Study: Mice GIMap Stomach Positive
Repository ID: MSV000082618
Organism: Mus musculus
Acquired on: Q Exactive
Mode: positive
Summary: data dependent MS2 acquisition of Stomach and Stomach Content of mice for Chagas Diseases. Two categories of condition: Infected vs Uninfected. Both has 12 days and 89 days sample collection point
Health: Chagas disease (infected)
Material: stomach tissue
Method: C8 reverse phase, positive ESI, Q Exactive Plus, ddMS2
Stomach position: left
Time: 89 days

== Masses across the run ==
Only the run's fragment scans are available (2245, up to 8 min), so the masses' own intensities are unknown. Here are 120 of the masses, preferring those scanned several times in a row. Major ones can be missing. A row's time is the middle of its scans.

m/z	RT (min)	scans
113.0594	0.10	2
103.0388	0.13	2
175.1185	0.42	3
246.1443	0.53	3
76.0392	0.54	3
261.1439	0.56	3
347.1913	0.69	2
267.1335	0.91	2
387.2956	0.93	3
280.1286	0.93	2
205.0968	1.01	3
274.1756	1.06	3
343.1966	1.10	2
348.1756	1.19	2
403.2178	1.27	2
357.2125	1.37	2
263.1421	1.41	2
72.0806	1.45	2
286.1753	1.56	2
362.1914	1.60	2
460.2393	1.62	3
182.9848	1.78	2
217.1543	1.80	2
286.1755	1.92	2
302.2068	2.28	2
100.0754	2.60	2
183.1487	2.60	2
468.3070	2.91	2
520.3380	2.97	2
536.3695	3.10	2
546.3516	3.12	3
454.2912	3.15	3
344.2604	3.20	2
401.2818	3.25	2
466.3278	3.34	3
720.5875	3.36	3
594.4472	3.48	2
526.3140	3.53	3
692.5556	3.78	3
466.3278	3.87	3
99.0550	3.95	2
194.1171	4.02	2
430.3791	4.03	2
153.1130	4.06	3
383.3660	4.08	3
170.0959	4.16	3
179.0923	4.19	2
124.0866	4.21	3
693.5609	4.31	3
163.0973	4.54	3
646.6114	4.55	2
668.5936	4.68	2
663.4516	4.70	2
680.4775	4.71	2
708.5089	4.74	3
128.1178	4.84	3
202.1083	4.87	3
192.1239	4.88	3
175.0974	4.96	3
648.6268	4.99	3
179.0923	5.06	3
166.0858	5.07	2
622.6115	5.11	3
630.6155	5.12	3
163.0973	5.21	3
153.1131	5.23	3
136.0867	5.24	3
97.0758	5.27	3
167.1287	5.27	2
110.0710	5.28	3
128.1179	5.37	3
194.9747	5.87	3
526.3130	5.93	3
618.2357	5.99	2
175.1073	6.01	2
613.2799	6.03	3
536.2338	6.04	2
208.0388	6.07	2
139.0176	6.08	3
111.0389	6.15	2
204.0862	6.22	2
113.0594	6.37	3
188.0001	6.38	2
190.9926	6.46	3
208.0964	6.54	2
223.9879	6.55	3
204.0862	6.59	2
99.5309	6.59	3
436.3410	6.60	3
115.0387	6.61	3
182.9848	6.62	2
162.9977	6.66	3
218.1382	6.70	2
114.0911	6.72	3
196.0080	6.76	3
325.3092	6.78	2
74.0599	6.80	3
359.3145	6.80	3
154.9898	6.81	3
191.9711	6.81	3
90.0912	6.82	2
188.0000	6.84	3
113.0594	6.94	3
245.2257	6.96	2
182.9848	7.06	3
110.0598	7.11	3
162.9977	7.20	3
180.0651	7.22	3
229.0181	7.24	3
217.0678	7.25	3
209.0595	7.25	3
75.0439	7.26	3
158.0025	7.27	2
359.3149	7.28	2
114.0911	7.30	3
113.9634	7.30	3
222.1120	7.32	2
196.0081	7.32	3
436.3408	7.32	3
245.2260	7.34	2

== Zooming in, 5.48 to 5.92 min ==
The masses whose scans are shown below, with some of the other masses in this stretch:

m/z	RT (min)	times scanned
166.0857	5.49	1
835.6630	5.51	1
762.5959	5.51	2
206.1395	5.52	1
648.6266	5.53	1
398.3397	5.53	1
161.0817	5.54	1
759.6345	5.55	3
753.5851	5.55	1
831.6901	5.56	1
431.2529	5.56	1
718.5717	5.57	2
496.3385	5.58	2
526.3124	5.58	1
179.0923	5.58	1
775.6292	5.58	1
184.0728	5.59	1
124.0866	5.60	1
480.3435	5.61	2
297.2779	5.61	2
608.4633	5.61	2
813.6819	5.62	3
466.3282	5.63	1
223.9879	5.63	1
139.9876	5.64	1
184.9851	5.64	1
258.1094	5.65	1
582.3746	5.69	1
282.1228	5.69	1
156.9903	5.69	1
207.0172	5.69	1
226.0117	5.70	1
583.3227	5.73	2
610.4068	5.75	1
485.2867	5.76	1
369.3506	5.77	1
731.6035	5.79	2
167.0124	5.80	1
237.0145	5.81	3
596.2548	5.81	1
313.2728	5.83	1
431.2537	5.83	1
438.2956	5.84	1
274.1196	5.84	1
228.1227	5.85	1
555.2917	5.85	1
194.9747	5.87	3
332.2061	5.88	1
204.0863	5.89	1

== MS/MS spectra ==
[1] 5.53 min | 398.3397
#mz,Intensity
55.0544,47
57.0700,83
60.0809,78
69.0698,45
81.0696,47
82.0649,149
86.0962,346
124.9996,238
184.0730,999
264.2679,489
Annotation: Fragments with one fitting formula: 86.0962 C5H12N+, 82.0649 C5H8N+, 60.0809 C3H10N+, 57.0700 C4H9+.

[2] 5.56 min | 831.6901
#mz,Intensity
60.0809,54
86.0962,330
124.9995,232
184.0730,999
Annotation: Tentative composition C47H96N2O7P+. This ion alone may not settle the call. (p = 0.85).
Peak formulas, by exact mass:
m/z 60.0809 C3H10N+
m/z 86.0962 C5H12N+
m/z 124.9995 C2H6O4P+
m/z 184.0730 C5H15NO4P+

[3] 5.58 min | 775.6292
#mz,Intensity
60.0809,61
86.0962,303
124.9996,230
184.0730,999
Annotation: Likely the lipid SM 38:1;O3 (C43H88N2O7P, [M]+). (p = 0.82).
Peak formulas, by exact mass:
m/z 60.0809 C3H10N+
m/z 86.0962 C5H12N+
m/z 124.9996 C2H6O4P+
m/z 184.0730 C5H15NO4P+

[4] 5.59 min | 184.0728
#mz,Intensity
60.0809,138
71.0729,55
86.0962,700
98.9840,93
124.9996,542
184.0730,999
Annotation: Ion formula C5H15NO4P+; adduct and structure open. May be an in-source fragment. (p = 1.00).
Peak formulas, by exact mass:
m/z 60.0809 C3H10N+
m/z 86.0962 C5H12N+ (loss of H3PO4)
m/z 98.9840 H4O4P+ (loss of C5H11N)
m/z 124.9996 C2H6O4P+ (loss of C3H9N)
m/z 184.0730 C5H15NO4P+ precursor

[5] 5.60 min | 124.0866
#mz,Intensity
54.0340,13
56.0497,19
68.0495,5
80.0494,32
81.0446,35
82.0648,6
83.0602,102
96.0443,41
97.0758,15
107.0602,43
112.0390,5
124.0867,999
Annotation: Ion formula C6H10N3+; adduct and structure open. (p = 1.00).
Peak formulas, by exact mass:
m/z 54.0340 C3H4N+ (loss of C3H6N2)
m/z 56.0497 C3H6N+ (loss of C3H4N2)
m/z 68.0495 C4H6N+ (loss of C2H4N2)
m/z 80.0494 C5H6N+ (loss of CH4N2)
m/z 81.0446 C4H5N2+ (loss of C2H5N)
m/z 82.0648 C5H8N+ (loss of CH2N2)
m/z 83.0602 C4H7N2+ (loss of C2H3N)
m/z 97.0758 C5H9N2+ (loss of HCN)
m/z 107.0602 C6H7N2+ (loss of NH3)
m/z 124.0867 C6H10N3+ precursor

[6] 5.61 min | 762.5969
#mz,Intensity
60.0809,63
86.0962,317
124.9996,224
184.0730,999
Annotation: [M+H]+ of PC 34:0, C42H84NO8P (rule-based lipid annotation).
Peak formulas, by exact mass:
m/z 60.0809 C3H10N+
m/z 86.0962 C5H12N+
m/z 124.9996 C2H6O4P+
m/z 184.0730 C5H15NO4P+

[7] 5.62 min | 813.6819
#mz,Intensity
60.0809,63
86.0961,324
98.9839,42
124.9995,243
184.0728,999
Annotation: SM 42:2;O2, C47H93N2O6P, [M+H]+; sphingomyelin by its class-specific fragments.
Peak formulas, by exact mass:
m/z 60.0809 C3H10N+
m/z 86.0961 C5H12N+
m/z 98.9839 H4O4P+
m/z 124.9995 C2H6O4P+
m/z 184.0728 C5H15NO4P+

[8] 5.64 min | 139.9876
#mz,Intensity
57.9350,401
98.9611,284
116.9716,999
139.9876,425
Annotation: Likely inorganic or metal-containing ion. This scan alone may not settle the call. (p = 0.78)

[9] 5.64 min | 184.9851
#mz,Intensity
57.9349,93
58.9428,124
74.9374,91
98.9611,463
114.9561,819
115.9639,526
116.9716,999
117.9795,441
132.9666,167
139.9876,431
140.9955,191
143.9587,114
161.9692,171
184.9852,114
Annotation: Likely inorganic or metal-containing ion. (p = 0.80)

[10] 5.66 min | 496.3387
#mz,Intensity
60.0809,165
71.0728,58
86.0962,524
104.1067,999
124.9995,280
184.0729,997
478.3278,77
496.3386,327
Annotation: Fragments are those of a lysophosphatidylcholine. Mass fits LPC 16:0, C24H50NO7P, as [M+H]+.
Peak formulas, by exact mass:
m/z 60.0809 C3H10N+
m/z 86.0962 C5H12N+
m/z 104.1067 C5H14NO+
m/z 124.9995 C2H6O4P+
m/z 184.0729 C5H15NO4P+
m/z 478.3278 C24H49NO6P+ (loss of H2O)
m/z 496.3386 C24H51NO7P+ precursor

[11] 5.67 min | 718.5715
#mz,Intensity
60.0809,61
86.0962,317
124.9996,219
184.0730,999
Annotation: [M+H]+ of PC O-32:1, C40H80NO7P (rule-based lipid annotation).
Peak formulas, by exact mass:
m/z 60.0809 C3H10N+
m/z 86.0962 C5H12N+
m/z 124.9996 C2H6O4P+
m/z 184.0730 C5H15NO4P+

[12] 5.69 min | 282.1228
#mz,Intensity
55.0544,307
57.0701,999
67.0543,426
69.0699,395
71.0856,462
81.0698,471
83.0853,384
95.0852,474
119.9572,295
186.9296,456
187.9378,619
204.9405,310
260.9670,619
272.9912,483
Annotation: Tentative composition C16H16N3O2+. The call may need more than this one scan.

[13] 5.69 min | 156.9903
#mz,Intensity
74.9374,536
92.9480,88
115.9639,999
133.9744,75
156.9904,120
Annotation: Likely inorganic or metal-containing ion. (p = 0.80)

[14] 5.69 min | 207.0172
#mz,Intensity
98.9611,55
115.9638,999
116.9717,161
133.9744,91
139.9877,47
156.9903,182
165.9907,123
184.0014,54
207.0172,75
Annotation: Likely inorganic or metal-containing ion. (p = 0.80)

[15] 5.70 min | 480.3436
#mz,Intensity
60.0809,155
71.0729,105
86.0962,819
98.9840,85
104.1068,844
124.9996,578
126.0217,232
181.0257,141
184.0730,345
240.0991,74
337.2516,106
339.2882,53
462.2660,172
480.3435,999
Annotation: C24H51NO6P+; most likely C24H50NO6P as [M+H]+. No structure assigned. (p = 0.91).
Peak formulas, by exact mass:
m/z 60.0809 C3H10N+
m/z 86.0962 C5H12N+
m/z 98.9840 H4O4P+
m/z 104.1068 C5H14NO+
m/z 124.9996 C2H6O4P+
m/z 181.0257 C5H10O5P+
m/z 184.0730 C5H15NO4P+
m/z 240.0991 C8H19NO5P+
m/z 339.2882 C21H39O3+
m/z 480.3435 C24H51NO6P+ precursor

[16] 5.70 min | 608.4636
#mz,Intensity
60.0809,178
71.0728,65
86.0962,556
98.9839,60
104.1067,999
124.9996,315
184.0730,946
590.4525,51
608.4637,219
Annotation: LPC 24:0, C32H66NO7P, [M+H]+; lysophosphatidylcholine by its class-specific fragments.
Peak formulas, by exact mass:
m/z 60.0809 C3H10N+
m/z 86.0962 C5H12N+
m/z 98.9839 H4O4P+
m/z 104.1067 C5H14NO+
m/z 124.9996 C2H6O4P+
m/z 184.0730 C5H15NO4P+
m/z 590.4525 C32H65NO6P+ (loss of H2O)
m/z 608.4637 C32H67NO7P+ precursor

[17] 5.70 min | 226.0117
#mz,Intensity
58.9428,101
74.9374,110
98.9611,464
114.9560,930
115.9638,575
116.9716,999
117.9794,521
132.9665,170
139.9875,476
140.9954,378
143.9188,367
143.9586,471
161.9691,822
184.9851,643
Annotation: Likely inorganic or metal-containing ion. (p = 0.80)

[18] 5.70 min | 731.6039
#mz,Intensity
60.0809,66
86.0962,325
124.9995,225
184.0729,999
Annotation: sphingomyelin; SM 36:1;O2; C41H83N2O6P; [M+H]+.
Peak formulas, by exact mass:
m/z 60.0809 C3H10N+
m/z 86.0962 C5H12N+
m/z 124.9995 C2H6O4P+
m/z 184.0729 C5H15NO4P+

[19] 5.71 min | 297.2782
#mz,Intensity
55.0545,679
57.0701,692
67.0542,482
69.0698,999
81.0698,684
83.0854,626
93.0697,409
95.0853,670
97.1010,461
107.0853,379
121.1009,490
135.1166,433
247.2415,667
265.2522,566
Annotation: A weak lead: FA 18:1 methyl ester, C19H36O2, [M+H]+. (p = 0.65).
Peak formulas, by exact mass:
m/z 55.0545 C4H7+
m/z 57.0701 C4H9+
m/z 67.0542 C5H7+
m/z 69.0698 C5H9+
m/z 81.0698 C6H9+
m/z 83.0854 C6H11+
m/z 93.0697 C7H9+
m/z 95.0853 C7H11+
m/z 97.1010 C7H13+
m/z 107.0853 C8H11+
m/z 121.1009 C9H13+
m/z 135.1166 C10H15+
m/z 247.2415 C18H31+
m/z 265.2522 C18H33O+ (loss of CH4O)

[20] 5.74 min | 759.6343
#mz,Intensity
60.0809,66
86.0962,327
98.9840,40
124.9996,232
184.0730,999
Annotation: Fragments are those of a sphingomyelin. Mass fits SM 38:1;O2, C43H87N2O6P, as [M+H]+.
Peak formulas, by exact mass:
m/z 60.0809 C3H10N+
m/z 86.0962 C5H12N+
m/z 98.9840 H4O4P+
m/z 124.9996 C2H6O4P+
m/z 184.0730 C5H15NO4P+

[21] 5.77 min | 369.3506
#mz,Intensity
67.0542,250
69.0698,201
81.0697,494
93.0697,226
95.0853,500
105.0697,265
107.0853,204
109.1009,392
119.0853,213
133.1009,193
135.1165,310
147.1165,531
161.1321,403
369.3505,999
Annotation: Ion formula C27H45+; adduct and structure open. (p = 1.00).
Peak formulas, by exact mass:
m/z 67.0542 C5H7+
m/z 69.0698 C5H9+
m/z 81.0697 C6H9+
m/z 93.0697 C7H9+
m/z 95.0853 C7H11+
m/z 105.0697 C8H9+
m/z 107.0853 C8H11+
m/z 109.1009 C8H13+
m/z 119.0853 C9H11+
m/z 133.1009 C10H13+
m/z 135.1165 C10H15+
m/z 147.1165 C11H15+
m/z 161.1321 C12H17+
m/z 369.3505 C27H45+ precursor

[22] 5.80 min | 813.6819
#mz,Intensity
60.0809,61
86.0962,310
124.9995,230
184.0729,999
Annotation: Fragments are those of a sphingomyelin. Mass fits SM 42:2;O2, C47H93N2O6P, as [M+H]+.
Peak formulas, by exact mass:
m/z 60.0809 C3H10N+
m/z 86.0962 C5H12N+
m/z 124.9995 C2H6O4P+
m/z 184.0729 C5H15NO4P+

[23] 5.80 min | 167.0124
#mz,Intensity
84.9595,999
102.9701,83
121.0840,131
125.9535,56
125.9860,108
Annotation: Likely inorganic or metal-containing ion. (p = 0.80)

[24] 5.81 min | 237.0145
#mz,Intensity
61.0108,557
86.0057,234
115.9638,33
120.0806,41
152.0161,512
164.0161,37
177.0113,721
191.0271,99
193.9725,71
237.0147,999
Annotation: Tentatively 2-(4,5-dihydro-1,3-thiazol-2-yl)-1,3-benzothiazol-6-ol, Oc1ccc2nc(C3=NCCS3)sc2c1 (C10H8N2OS2, [M+H]+). (p = 0.51). Class: Benzothiazoles.
Candidates for C10H8N2OS2 [M+H]+, with the chance of each:
2-(4,5-dihydro-1,3-thiazol-2-yl)-1,3-benzothiazol-6-ol, Oc1ccc2nc(C3=NCCS3)sc2c1, p=0.51
2-(4,5-dihydro-1,3-thiazol-2-yl)-1,2-benzothiazol-3-one, O=c1c2ccccc2sn1C1=NCCS1, p=0.04
2-(4,5-dihydro-1,3-thiazol-2-yl)-1,3-benzothiazol-4-ol, Oc1cccc2sc(C3=NCCS3)nc12, p=0.04
something else, p=0.41
Peak formulas, by exact mass:
m/z 61.0108 C2H5S+
m/z 86.0057 C3H4NS+
m/z 152.0161 C7H6NOS+ (loss of C3H3NS)
m/z 164.0161 C8H6NOS+ (loss of C2H3NS)
m/z 177.0113 C8H5N2OS+ (loss of C2H4S)
m/z 191.0271 C9H7N2OS+ (loss of CH2S)
m/z 237.0147 C10H9N2OS2+ precursor

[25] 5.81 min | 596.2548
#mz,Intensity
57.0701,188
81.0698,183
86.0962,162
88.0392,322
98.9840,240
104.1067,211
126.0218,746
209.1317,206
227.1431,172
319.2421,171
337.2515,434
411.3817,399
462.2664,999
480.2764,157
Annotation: Tentative composition C26H46NO10S2+. (p = 0.82). Class: Steroids and steroid derivatives.
Peak formulas, by exact mass:
m/z 57.0701 C4H9+
m/z 81.0698 C6H9+
m/z 86.0962 C5H12N+
m/z 88.0392 C3H6NO2+
m/z 104.1067 C5H14NO+
m/z 126.0218 C2H8NO3S+
m/z 209.1317 C16H17+
m/z 227.1431 C16H19O+
m/z 319.2421 C24H31+
m/z 337.2515 C24H33O+

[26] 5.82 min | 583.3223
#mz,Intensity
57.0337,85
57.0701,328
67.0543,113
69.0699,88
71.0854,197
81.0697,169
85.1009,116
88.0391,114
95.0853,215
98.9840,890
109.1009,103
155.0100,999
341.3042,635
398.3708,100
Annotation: Likely the lipid LPI 18:0 (C27H53O12P, [M+H-H2O]+). (p = 0.85).
Peak formulas, by exact mass:
m/z 57.0337 C3H5O+
m/z 57.0701 C4H9+
m/z 67.0543 C5H7+
m/z 69.0699 C5H9+
m/z 71.0854 C5H11+
m/z 81.0697 C6H9+
m/z 85.1009 C6H13+
m/z 95.0853 C7H11+
m/z 98.9840 H4O4P+
m/z 109.1009 C8H13+
m/z 155.0100 C3H8O5P+
m/z 341.3042 C21H41O3+

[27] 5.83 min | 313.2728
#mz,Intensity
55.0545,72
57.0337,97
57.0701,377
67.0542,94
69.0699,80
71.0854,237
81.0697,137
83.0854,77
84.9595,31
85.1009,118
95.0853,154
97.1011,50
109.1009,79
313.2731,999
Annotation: Ion formula C19H37O3+; adduct and structure open. May be an in-source fragment. (p = 1.00).
Peak formulas, by exact mass:
m/z 55.0545 C4H7+
m/z 57.0337 C3H5O+
m/z 57.0701 C4H9+
m/z 67.0542 C5H7+
m/z 69.0699 C5H9+
m/z 71.0854 C5H11+
m/z 81.0697 C6H9+
m/z 83.0854 C6H11+
m/z 85.1009 C6H13+
m/z 95.0853 C7H11+
m/z 97.1011 C7H13+
m/z 109.1009 C8H13+
m/z 313.2731 C19H37O3+ precursor

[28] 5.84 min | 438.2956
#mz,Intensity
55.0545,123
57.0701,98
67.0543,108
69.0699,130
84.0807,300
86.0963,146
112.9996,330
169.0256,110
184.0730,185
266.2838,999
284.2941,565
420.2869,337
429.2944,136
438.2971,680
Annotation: [M+H]+ of C21H44NO6P. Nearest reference: LPE O-16:1; the fit is partial. The chain is known only by its carbons and double bonds. Belongs to ether lysophosphatidylethanolamine.
Peak formulas, by exact mass:
m/z 84.0807 C5H10N+
m/z 266.2838 C18H36N+
m/z 284.2941 C18H38NO+
m/z 420.2869 C21H43NO5P+ (loss of H2O)
m/z 438.2971 C21H45NO6P+ precursor

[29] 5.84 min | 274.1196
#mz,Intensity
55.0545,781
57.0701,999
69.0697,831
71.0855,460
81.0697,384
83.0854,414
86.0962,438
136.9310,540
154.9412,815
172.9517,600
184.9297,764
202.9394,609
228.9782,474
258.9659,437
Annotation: Fragments with one fitting formula: 86.0962 C5H12N+, 83.0854 C6H11+, 81.0697 C6H9+, 71.0855 C5H11+, 69.0697 C5H9+, 57.0701 C4H9+, 55.0545 C4H7+. Possible markers: 86.0962 (leucine or isoleucine immonium).

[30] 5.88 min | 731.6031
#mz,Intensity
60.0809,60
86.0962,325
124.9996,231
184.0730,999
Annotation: Level 3: SM 36:1;O2 | C41H83N2O6P | [M+H]+. Only the total of carbons and double bonds is known.
Peak formulas, by exact mass:
m/z 60.0809 C3H10N+
m/z 86.0962 C5H12N+
m/z 124.9996 C2H6O4P+
m/z 184.0730 C5H15NO4P+

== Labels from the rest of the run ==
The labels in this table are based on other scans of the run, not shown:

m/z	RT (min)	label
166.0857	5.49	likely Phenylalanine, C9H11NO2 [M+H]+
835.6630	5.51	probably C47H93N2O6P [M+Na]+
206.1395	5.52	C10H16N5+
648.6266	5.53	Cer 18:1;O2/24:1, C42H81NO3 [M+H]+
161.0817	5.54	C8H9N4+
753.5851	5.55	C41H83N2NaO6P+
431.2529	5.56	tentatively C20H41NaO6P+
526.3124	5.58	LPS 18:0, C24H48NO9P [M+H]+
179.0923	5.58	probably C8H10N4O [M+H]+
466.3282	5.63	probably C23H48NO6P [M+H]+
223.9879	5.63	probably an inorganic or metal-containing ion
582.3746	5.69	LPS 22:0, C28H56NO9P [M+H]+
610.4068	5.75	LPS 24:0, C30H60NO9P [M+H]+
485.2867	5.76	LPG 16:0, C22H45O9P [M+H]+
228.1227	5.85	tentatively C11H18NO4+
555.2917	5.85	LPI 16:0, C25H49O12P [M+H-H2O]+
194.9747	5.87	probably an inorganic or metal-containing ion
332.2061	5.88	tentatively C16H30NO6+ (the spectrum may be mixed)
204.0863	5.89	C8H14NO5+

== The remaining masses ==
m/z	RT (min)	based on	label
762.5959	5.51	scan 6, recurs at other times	PC 34:0, C42H84NO8P [M+H]+ (perhaps background, or a peak's tail)
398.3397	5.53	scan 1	unlabelled
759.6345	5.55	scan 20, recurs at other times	SM 38:1;O2, C43H87N2O6P [M+H]+ (perhaps background, or a peak's tail)
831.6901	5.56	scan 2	tentatively C47H96N2O7P+
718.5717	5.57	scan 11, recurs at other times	PC O-32:1, C40H80NO7P [M+H]+ (perhaps background, or a peak's tail)
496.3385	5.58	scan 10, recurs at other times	LPC 16:0, C24H50NO7P [M+H]+ (perhaps background, or a peak's tail)
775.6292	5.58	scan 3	likely SM 38:1;O3, C43H88N2O7P [M]+
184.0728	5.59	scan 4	C5H15NO4P+
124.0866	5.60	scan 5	C6H10N3+
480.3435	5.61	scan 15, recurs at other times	probably C24H50NO6P [M+H]+ (perhaps background, or a peak's tail)
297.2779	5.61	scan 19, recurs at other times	tentatively FA 18:1 methyl ester, C19H36O2 [M+H]+ (perhaps background, or a peak's tail)
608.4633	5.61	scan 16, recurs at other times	LPC 24:0, C32H66NO7P [M+H]+ (perhaps background, or a peak's tail)
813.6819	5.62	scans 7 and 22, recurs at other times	SM 42:2;O2, C47H93N2O6P [M+H]+ (perhaps background, or a peak's tail)
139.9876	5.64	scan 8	probably an inorganic or metal-containing ion
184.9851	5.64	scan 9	probably an inorganic or metal-containing ion
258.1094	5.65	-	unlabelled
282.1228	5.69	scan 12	tentatively C16H16N3O2+
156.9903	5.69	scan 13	probably an inorganic or metal-containing ion
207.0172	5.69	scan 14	probably an inorganic or metal-containing ion
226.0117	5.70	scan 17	probably an inorganic or metal-containing ion
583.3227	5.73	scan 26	likely LPI 18:0, C27H53O12P [M+H-H2O]+
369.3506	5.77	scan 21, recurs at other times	C27H45+ (perhaps background, or a peak's tail)
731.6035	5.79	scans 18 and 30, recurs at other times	SM 36:1;O2, C41H83N2O6P [M+H]+ (perhaps background, or a peak's tail)
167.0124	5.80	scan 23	probably an inorganic or metal-containing ion
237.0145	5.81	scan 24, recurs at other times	tentatively 2-(4,5-dihydro-1,3-thiazol-2-yl)-1,3-benzothiazol-6-ol, C10H8N2OS2 [M+H]+ (perhaps background, or a peak's tail)
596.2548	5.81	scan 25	tentatively C26H46NO10S2+
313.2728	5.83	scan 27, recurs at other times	C19H37O3+ (perhaps background, or a peak's tail)
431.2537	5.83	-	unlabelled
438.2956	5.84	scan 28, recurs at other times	tentatively LPE O-16:1 or an isomer, C21H44NO6P [M+H]+ (perhaps background, or a peak's tail)
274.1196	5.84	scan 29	unlabelled